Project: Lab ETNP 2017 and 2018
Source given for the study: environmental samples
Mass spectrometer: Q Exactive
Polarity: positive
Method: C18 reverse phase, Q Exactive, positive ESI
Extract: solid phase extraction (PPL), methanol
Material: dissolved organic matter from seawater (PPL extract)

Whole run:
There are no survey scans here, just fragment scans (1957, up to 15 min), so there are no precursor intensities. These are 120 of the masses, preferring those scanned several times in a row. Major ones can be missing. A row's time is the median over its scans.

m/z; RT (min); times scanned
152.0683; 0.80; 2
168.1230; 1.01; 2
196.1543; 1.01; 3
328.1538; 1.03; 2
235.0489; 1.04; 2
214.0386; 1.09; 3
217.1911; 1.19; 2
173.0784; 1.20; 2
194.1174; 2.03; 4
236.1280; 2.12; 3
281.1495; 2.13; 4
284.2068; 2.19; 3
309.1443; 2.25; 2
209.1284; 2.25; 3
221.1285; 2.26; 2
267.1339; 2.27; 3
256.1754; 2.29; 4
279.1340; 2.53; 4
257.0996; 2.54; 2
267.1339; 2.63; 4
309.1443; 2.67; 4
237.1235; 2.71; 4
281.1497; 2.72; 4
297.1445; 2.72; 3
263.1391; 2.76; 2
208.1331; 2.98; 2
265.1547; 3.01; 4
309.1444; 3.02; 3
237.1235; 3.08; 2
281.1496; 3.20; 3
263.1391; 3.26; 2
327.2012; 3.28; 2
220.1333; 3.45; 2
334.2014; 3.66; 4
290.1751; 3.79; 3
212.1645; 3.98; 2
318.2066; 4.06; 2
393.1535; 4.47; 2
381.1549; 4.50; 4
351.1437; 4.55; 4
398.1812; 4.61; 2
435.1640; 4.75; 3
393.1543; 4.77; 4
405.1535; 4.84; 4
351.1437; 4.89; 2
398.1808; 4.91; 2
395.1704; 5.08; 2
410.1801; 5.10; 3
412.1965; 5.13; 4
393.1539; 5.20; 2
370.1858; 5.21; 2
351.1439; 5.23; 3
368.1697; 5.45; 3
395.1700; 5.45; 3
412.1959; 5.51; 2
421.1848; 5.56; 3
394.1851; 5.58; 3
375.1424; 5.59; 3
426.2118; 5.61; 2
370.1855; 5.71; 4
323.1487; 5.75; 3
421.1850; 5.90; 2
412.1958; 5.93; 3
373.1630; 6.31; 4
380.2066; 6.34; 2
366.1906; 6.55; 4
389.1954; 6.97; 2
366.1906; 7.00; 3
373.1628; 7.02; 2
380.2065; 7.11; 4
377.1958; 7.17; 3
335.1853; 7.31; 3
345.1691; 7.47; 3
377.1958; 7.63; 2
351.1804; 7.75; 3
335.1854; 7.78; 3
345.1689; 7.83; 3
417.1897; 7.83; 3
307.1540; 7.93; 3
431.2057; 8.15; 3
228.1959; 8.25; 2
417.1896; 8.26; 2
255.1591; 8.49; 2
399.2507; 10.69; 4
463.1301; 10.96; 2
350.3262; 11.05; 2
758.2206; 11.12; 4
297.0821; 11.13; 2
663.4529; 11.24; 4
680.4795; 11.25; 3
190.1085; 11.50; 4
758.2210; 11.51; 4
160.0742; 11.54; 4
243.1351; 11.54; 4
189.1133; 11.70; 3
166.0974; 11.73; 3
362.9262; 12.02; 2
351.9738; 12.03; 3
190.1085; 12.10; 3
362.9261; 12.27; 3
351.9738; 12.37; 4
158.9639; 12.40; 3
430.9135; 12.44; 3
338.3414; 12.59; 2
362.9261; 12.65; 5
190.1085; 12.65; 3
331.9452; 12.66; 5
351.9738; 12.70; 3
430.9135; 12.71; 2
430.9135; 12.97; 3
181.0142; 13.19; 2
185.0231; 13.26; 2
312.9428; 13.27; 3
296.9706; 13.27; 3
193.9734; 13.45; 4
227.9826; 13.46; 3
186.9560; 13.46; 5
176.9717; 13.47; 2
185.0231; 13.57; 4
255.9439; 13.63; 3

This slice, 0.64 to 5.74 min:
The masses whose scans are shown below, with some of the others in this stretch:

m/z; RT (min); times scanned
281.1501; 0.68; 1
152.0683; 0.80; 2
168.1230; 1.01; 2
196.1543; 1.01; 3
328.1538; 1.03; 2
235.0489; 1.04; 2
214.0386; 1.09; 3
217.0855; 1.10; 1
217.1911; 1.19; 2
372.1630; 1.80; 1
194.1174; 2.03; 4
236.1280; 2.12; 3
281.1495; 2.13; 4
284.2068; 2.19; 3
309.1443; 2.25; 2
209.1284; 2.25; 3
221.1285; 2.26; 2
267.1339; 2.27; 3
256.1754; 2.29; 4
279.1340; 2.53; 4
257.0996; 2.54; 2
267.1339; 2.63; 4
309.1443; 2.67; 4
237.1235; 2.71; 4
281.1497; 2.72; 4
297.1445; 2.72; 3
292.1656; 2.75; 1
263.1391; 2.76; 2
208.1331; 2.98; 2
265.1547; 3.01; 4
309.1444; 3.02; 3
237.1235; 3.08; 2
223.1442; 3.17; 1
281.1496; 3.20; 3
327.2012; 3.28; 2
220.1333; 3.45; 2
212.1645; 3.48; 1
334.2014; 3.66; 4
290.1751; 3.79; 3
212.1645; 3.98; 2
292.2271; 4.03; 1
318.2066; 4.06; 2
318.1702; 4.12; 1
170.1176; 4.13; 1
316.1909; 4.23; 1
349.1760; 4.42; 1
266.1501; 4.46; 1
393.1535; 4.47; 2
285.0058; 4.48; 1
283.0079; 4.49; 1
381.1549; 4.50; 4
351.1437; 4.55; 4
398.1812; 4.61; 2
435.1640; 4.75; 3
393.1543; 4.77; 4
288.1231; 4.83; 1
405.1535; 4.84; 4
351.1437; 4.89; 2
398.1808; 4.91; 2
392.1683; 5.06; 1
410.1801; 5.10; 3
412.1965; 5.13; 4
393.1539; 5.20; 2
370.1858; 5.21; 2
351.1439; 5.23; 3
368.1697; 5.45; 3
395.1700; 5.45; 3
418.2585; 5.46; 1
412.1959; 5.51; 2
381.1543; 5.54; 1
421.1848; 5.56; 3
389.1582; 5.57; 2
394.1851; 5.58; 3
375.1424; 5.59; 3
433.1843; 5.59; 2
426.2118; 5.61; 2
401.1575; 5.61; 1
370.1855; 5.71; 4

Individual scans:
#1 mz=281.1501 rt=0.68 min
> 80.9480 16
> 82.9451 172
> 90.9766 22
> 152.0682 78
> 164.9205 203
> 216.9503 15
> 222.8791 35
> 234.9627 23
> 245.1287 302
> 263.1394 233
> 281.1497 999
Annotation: The ion is C14H21N2O4+. A better scan would help confirm this. Confidence 0.95.
Chance of each structure for C14H20N2O4 [M+H]+: NCCCC(NC(Cc1ccccc1)C(=O)O)C(=O)O, p=0.13; 2,5-bis(propylamino)terephthalic acid, CCCNc1cc(C(=O)O)c(NCCC)cc1C(=O)O, p=0.07; other, p=0.80
Fragment ions: 245.1287 C14H17N2O2+; 263.1394 C14H19N2O3+; 281.1497 C14H21N2O4+ precursor

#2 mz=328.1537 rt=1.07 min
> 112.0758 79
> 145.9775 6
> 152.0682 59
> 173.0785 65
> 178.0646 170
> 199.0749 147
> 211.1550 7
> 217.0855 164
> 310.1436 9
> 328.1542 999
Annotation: Ion C19H22NO4+; neutral C19H21NO4, RDBE 10; structure open.
Fragment ions: 112.0758 C6H10NO+; 178.0646 C13H8N+; 199.0749 C13H11O2+; 217.0855 C13H13O3+; 310.1436 C19H20NO3+; 328.1542 C19H22NO4+ precursor

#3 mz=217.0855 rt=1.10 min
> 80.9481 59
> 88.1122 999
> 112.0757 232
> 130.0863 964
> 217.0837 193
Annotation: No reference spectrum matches. Formula: undetermined. By mass alone: 112.0757 C6H10NO+, 88.1122 C5H14N+.

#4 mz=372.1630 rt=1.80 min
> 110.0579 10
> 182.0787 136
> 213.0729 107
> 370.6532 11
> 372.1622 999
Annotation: Best ion formula, uncertain: C15H27NNaO8+. Confidence 0.85.
Fragment ions: 110.0579 C4H9NNaO+; 182.0787 C7H13NNaO3+; 213.0729 C8H14NaO5+; 372.1622 C15H27NNaO8+ precursor

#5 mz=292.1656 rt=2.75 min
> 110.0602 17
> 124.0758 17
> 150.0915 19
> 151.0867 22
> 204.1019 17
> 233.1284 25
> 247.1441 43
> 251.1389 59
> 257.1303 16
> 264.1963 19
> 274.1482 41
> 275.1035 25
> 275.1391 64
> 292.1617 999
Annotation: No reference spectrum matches. Ranked ion formulas (unconfirmed): C15H22N3O3+, score 0.85. Assuming C15H22N3O3+: assigned ions: 275.1391 C15H19N2O3+, 251.1389 C13H19N2O3+, 247.1441 C14H19N2O2+, 233.1284 C13H17N2O2+, 204.1019 C12H14NO2+, 151.0867 C8H11N2O+, 150.0915 C9H12NO+, 124.0758 C7H10NO+, 110.0602 C6H8NO+. Neutral losses: NH3 to 275.1391, CH3NO to 247.1441.

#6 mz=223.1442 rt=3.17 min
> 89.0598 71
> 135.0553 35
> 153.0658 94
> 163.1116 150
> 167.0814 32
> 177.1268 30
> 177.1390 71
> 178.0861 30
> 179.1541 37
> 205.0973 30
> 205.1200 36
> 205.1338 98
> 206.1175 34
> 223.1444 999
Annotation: The ion is C12H19N2O2+. Confidence 0.99.
Fragment ions: 135.0553 C7H7N2O+; 153.0658 C7H9N2O2+; 163.1116 C11H15O+; 167.0814 C8H11N2O2+; 177.1390 C11H17N2+; 178.0861 C10H12NO2+; 179.1541 C11H19N2+; 205.1338 C12H17N2O+; 206.1175 C12H16NO2+; 223.1444 C12H19N2O2+ precursor

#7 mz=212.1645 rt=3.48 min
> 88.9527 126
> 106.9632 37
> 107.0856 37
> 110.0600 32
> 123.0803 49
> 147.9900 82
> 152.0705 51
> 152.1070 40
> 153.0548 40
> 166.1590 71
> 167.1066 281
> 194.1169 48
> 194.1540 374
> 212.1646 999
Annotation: Likely formula C12H21NO2 ([M+H]+, ion C12H22NO2+). Confidence 0.81.
Fragment ions: 107.0856 C8H11+; 110.0600 C6H8NO+; 123.0803 C8H11O+; 152.1070 C9H14NO+; 166.1590 C11H20N+; 167.1066 C10H15O2+; 194.1540 C12H20NO+; 212.1646 C12H22NO2+ precursor

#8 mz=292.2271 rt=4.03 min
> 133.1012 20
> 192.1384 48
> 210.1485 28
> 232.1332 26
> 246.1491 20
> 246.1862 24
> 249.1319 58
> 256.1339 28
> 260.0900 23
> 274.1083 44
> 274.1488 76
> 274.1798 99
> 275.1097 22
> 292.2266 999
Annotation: Best ion formula, uncertain: C18H30NO2+.

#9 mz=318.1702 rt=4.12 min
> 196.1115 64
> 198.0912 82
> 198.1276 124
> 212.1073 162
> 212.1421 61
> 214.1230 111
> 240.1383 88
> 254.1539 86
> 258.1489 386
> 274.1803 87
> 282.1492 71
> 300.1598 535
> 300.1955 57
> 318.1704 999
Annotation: The ion is C18H24NO4+. Confidence 1.00.
Fragment ions: 196.1115 C14H14N+; 198.0912 C13H12NO+; 198.1276 C14H16N+; 212.1073 C14H14NO+; 214.1230 C14H16NO+; 240.1383 C16H18NO+; 254.1539 C17H20NO+; 258.1489 C16H20NO2+; 274.1803 C17H24NO2+; 282.1492 C18H20NO2+; 300.1598 C18H22NO3+; 318.1704 C18H24NO4+ precursor

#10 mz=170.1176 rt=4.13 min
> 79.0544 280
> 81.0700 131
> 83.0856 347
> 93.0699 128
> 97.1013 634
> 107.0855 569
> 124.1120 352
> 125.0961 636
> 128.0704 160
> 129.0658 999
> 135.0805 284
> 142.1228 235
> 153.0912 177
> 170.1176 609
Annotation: The ion is C9H16NO2+. Confidence 1.00.
Chance of each structure for C9H17NO3 [M+H-H2O]+: 9-amino-9-oxononanoic acid, NC(=O)CCCCCCCC(=O)O, p=0.10; other, p=0.90
Fragment ions: 79.0544 C6H7+; 81.0700 C6H9+; 83.0856 C6H11+; 93.0699 C7H9+; 97.1013 C7H13+; 107.0855 C8H11+; 124.1120 C8H14N+; 125.0961 C8H13O+; 128.0704 C6H10NO2+; 135.0805 C9H11O+; 142.1228 C8H16NO+; 153.0912 C9H13O2+; 170.1176 C9H16NO2+ precursor

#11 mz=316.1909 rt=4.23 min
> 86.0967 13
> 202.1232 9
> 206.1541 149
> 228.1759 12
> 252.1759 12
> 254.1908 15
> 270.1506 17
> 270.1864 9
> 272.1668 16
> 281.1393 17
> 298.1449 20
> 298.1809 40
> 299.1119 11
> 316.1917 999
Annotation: The ion is C19H26NO3+. Confidence 0.96.
Fragment ions: 86.0967 C5H12N+; 202.1232 C13H16NO+; 206.1541 C13H20NO+; 254.1908 C18H24N+; 270.1864 C18H24NO+; 298.1809 C19H24NO2+; 316.1917 C19H26NO3+ precursor

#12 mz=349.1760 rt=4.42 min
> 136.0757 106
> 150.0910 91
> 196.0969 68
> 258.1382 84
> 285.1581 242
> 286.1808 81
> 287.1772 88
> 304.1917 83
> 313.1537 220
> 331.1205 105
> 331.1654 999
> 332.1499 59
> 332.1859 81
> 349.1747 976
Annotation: Likely formula C18H24N2O5 ([M+H]+, ion C18H25N2O5+). Confidence 0.73.
Fragment ions: 136.0757 C8H10NO+; 150.0910 C9H12NO+; 196.0969 C10H14NO3+; 285.1581 C14H23NO5+•; 313.1537 C18H21N2O3+; 331.1654 C18H23N2O4+; 332.1499 C18H22NO5+; 349.1747 C18H25N2O5+ precursor

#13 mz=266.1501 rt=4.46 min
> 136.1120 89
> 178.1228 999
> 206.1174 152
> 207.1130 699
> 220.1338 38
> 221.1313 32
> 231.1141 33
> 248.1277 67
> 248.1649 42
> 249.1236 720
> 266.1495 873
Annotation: Best ion formula, uncertain: C13H20N3O3+. Confidence 0.81.
Fragment ions: 136.1120 C9H14N+; 178.1228 C11H16NO+; 206.1174 C12H16NO2+; 207.1130 C11H15N2O2+; 249.1236 C13H17N2O3+; 266.1495 C13H20N3O3+ precursor

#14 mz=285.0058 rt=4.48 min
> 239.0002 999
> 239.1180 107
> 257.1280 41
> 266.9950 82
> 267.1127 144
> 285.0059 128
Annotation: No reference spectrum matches. Ranked ion formulas (unconfirmed): C11H9O7S+, score 0.69. Assuming C11H9O7S+: peaks explained: 266.9950 C11H7O6S+, 239.0002 C10H7O5S+. Neutral losses: CH2O2 to 239.0002.

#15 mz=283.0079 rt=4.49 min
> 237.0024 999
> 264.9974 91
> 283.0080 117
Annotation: Likely formula C11H11BrN2O2 ([M+H]+, ion C11H12BrN2O2+). Confidence 0.72.
Fragment ions: 237.0024 C10H10BrN2+; 264.9974 C11H10BrN2O+; 283.0080 C11H12BrN2O2+ precursor

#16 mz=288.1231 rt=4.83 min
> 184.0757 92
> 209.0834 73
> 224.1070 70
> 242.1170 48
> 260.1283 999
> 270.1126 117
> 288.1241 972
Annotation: Likely formula C16H17NO4 ([M+H]+, ion C16H18NO4+). Confidence 0.73.
Fragment ions: 184.0757 C12H10NO+; 224.1070 C15H14NO+; 242.1170 C15H16NO2+; 260.1283 C15H18NO3+; 270.1126 C16H16NO3+; 288.1241 C16H18NO4+ precursor

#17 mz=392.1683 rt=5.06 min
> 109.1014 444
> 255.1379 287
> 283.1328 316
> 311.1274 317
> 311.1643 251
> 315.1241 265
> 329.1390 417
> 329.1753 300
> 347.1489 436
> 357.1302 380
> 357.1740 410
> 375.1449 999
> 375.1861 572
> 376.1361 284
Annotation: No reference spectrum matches. Formula: undetermined. Neutral losses: H2O + NH3 to 357.1302. By mass alone: 109.1014 C8H13+.

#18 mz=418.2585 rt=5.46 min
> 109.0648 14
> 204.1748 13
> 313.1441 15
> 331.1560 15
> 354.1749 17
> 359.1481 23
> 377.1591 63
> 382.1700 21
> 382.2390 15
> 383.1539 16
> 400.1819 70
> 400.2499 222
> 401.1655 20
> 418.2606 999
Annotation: Best ion formula, uncertain: C24H36NO5+. Confidence 0.81.
Fragment ions: 109.0648 C7H9O+; 204.1748 C14H22N+; 382.2390 C24H32NO3+; 400.2499 C24H34NO4+; 418.2606 C24H36NO5+ precursor

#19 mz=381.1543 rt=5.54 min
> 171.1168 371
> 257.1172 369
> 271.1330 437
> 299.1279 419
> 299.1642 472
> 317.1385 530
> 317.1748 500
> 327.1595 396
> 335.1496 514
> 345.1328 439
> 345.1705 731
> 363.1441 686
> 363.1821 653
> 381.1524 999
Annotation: Likely formula C19H24O8 ([M+H]+, ion C19H25O8+). Confidence 0.93.
Fragment ions: 171.1168 C13H15+; 257.1172 C16H17O3+; 271.1330 C17H19O3+; 299.1279 C18H19O4+; 317.1385 C18H21O5+; 335.1496 C18H23O6+; 345.1328 C19H21O6+; 363.1441 C19H23O7+; 381.1524 C19H25O8+ precursor

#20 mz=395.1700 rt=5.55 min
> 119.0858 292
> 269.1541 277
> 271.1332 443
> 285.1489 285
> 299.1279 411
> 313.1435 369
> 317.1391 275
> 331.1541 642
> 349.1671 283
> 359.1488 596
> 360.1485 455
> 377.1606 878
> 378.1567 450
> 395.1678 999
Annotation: The ion is C20H27O8+. A better scan would help confirm this. Confidence 0.97.
Fragment ions: 119.0858 C9H11+; 269.1541 C18H21O2+; 271.1332 C17H19O3+; 285.1489 C18H21O3+; 299.1279 C18H19O4+; 313.1435 C19H21O4+; 317.1391 C18H21O5+; 331.1541 C19H23O5+; 359.1488 C20H23O6+; 377.1606 C20H25O7+; 395.1678 C20H27O8+ precursor

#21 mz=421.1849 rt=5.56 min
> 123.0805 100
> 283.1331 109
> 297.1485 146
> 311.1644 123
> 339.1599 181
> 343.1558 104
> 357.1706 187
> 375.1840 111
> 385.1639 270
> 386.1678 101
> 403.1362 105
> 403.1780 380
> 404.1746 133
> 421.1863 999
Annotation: Likely formula C22H28O8 ([M+H]+, ion C22H29O8+). Confidence 0.85.
Fragment ions: 123.0805 C8H11O+; 283.1331 C18H19O3+; 297.1485 C19H21O3+; 311.1644 C20H23O3+; 339.1599 C21H23O4+; 357.1706 C21H25O5+; 385.1639 C22H25O6+; 421.1863 C22H29O8+ precursor

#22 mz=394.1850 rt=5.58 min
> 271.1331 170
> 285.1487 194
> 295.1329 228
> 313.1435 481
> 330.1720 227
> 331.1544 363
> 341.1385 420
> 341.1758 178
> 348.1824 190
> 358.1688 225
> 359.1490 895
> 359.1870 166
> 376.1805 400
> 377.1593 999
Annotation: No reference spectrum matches. Ranked ion formulas (unconfirmed): C20H28NO7+, score 0.50. Assuming C20H28NO7+: assigned product ions: 377.1593 C20H25O7+, 359.1490 C20H23O6+, 341.1385 C20H21O5+, 331.1544 C19H23O5+, 313.1435 C19H21O4+, 295.1329 C19H19O3+, 285.1487 C18H21O3+, 271.1331 C17H19O3+. Neutral losses: NH3 to 377.1593, H2O + NH3 to 359.1490.

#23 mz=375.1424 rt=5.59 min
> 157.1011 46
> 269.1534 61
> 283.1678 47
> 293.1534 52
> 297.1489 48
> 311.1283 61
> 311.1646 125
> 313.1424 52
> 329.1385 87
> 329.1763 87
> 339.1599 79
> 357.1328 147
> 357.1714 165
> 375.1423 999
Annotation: Best ion formula, uncertain: C20H23O7+. Another ion of the same compound would help confirm this. Confidence 0.54.
Fragment ions: 157.1011 C12H13+; 269.1534 C18H21O2+; 297.1489 C19H21O3+; 311.1283 C19H19O4+; 313.1424 C19H21O4+; 329.1385 C19H21O5+; 357.1328 C20H21O6+; 375.1423 C20H23O7+ precursor

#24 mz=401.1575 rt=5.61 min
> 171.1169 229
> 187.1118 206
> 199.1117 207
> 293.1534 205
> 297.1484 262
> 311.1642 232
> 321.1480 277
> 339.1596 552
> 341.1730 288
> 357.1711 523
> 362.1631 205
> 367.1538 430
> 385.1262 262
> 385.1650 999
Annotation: Likely formula C20H26O7 ([M+Na]+, ion C20H26NaO7+). Another ion of the same compound would help confirm this. Confidence 0.84.
Fragment ions: 171.1169 C13H15+; 187.1118 C13H15O+; 199.1117 C14H15O+; 297.1484 C19H21O3+; 385.1262 C19H22NaO7+

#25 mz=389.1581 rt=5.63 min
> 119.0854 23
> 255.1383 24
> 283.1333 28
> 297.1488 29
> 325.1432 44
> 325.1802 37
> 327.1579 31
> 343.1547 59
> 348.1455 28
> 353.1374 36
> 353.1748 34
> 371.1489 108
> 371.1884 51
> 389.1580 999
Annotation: Best ion formula, uncertain: C19H26NaO7+. Confidence 0.74.
Fragment ions: 119.0854 C9H11+; 255.1383 C17H19O2+; 283.1333 C18H19O3+; 297.1488 C19H21O3+; 327.1579 C18H24NaO4+; 389.1580 C19H26NaO7+ precursor

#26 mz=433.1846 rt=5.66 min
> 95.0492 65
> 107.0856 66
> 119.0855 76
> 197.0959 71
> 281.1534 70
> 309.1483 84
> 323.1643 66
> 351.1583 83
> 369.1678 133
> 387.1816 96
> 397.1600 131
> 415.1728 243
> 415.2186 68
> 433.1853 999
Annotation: Likely formula C23H28O8 ([M+H]+, ion C23H29O8+). Confidence 0.85.
Fragment ions: 95.0492 C6H7O+; 107.0856 C8H11+; 119.0855 C9H11+; 197.0959 C14H13O+; 281.1534 C19H21O2+; 309.1483 C20H21O3+; 323.1643 C21H23O3+; 351.1583 C22H23O4+; 387.1816 C22H27O6+; 433.1853 C23H29O8+ precursor

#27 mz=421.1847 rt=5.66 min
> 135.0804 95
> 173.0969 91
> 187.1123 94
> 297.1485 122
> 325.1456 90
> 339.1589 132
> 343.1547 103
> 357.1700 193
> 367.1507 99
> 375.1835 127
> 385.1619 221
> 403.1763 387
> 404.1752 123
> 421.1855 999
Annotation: Likely formula C22H28O8 ([M+H]+, ion C22H29O8+). Confidence 0.85.
Chance of each structure for C22H28O8 [M+H]+: CC1CC12C(=O)C1=C(C(=O)C2O)C2(C)CCCC(C)(CC(=O)O)C2C(O)C1OC=O, p=0.10; other, p=0.90
Fragment ions: 135.0804 C9H11O+; 173.0969 C12H13O+; 187.1123 C13H15O+; 297.1485 C19H21O3+; 339.1589 C21H23O4+; 343.1547 C20H23O5+; 357.1700 C21H25O5+; 403.1763 C22H27O7+; 421.1855 C22H29O8+ precursor

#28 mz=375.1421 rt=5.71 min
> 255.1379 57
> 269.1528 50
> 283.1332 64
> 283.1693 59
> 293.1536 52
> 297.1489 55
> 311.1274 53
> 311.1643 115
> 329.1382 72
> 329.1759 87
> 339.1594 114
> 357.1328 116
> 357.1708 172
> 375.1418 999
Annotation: The ion is C20H23O7+. May be an in-source fragment. Confidence 0.95.
Fragment ions: 255.1379 C17H19O2+; 269.1528 C18H21O2+; 283.1332 C18H19O3+; 297.1489 C19H21O3+; 311.1274 C19H19O4+; 329.1382 C19H21O5+; 357.1328 C20H21O6+; 375.1418 C20H23O7+ precursor

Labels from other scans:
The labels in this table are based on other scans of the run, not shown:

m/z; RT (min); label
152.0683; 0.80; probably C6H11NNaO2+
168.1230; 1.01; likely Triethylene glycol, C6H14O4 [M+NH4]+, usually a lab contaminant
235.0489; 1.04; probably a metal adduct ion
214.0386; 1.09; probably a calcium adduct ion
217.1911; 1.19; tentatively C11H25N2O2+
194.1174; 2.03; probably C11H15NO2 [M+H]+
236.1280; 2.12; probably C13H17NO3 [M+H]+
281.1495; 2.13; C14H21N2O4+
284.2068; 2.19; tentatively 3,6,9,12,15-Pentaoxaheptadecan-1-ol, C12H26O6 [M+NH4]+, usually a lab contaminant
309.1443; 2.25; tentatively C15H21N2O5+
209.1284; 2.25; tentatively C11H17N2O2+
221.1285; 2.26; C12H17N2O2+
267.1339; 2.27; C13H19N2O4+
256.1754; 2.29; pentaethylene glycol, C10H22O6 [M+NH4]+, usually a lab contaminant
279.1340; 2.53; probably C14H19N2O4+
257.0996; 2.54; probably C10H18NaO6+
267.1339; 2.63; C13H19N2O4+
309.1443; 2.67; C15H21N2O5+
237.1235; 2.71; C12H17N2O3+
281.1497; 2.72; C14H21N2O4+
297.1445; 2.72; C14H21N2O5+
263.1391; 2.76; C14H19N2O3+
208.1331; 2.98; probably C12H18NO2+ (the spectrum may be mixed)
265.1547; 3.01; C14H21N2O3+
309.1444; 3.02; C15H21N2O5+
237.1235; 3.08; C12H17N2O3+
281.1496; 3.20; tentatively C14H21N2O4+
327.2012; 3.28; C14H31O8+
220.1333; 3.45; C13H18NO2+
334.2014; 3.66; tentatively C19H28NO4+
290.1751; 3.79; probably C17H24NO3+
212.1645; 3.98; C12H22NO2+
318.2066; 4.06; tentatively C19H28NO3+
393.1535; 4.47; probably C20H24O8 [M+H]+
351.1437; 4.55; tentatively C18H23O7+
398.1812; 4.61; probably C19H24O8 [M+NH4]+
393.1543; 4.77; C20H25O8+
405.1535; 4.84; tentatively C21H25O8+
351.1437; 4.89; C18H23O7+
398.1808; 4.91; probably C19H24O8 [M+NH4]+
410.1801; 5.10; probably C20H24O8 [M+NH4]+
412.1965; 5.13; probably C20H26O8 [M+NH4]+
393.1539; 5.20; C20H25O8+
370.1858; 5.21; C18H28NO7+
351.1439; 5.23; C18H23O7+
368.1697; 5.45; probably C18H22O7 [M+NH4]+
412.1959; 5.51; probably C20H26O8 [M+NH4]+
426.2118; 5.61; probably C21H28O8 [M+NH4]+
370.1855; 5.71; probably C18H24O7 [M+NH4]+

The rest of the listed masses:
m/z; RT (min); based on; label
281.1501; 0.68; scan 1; probably C14H21N2O4+
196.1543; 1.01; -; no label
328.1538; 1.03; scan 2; C19H22NO4+
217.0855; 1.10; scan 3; no label
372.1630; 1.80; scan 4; tentatively C15H27NNaO8+
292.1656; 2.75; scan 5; no label
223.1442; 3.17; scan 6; C12H19N2O2+
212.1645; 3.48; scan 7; probably C12H21NO2 [M+H]+
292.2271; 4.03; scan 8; tentatively C18H30NO2+
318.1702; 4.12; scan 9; C18H24NO4+
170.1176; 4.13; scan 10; C9H16NO2+
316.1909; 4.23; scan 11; C19H26NO3+
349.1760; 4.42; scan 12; probably C18H24N2O5 [M+H]+
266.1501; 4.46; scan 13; tentatively C13H20N3O3+
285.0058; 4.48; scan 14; no label
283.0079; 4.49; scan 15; probably C11H11BrN2O2 [M+H]+
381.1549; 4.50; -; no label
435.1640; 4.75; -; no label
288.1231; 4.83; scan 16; probably C16H17NO4 [M+H]+
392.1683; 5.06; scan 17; no label
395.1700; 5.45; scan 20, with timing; probably [M+H]+ of the molecule that gives 412.1959 (C20H26O8)
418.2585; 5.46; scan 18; tentatively C24H36NO5+
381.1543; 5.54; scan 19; probably C19H24O8 [M+H]+
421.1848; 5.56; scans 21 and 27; probably C22H28O8 [M+H]+
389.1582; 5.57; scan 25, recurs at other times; tentatively C19H26NaO7+ (perhaps background, or a peak's tail)
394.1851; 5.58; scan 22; no label
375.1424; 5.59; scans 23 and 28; tentatively C20H23O7+
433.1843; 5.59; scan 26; probably C23H28O8 [M+H]+
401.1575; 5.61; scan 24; probably C20H26O7 [M+Na]+

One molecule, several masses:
- At 5.51 min, 2 masses probably come from one molecule, C20H26O8: 412.1959 [M+NH4]+ and 395.1700 [M+H]+.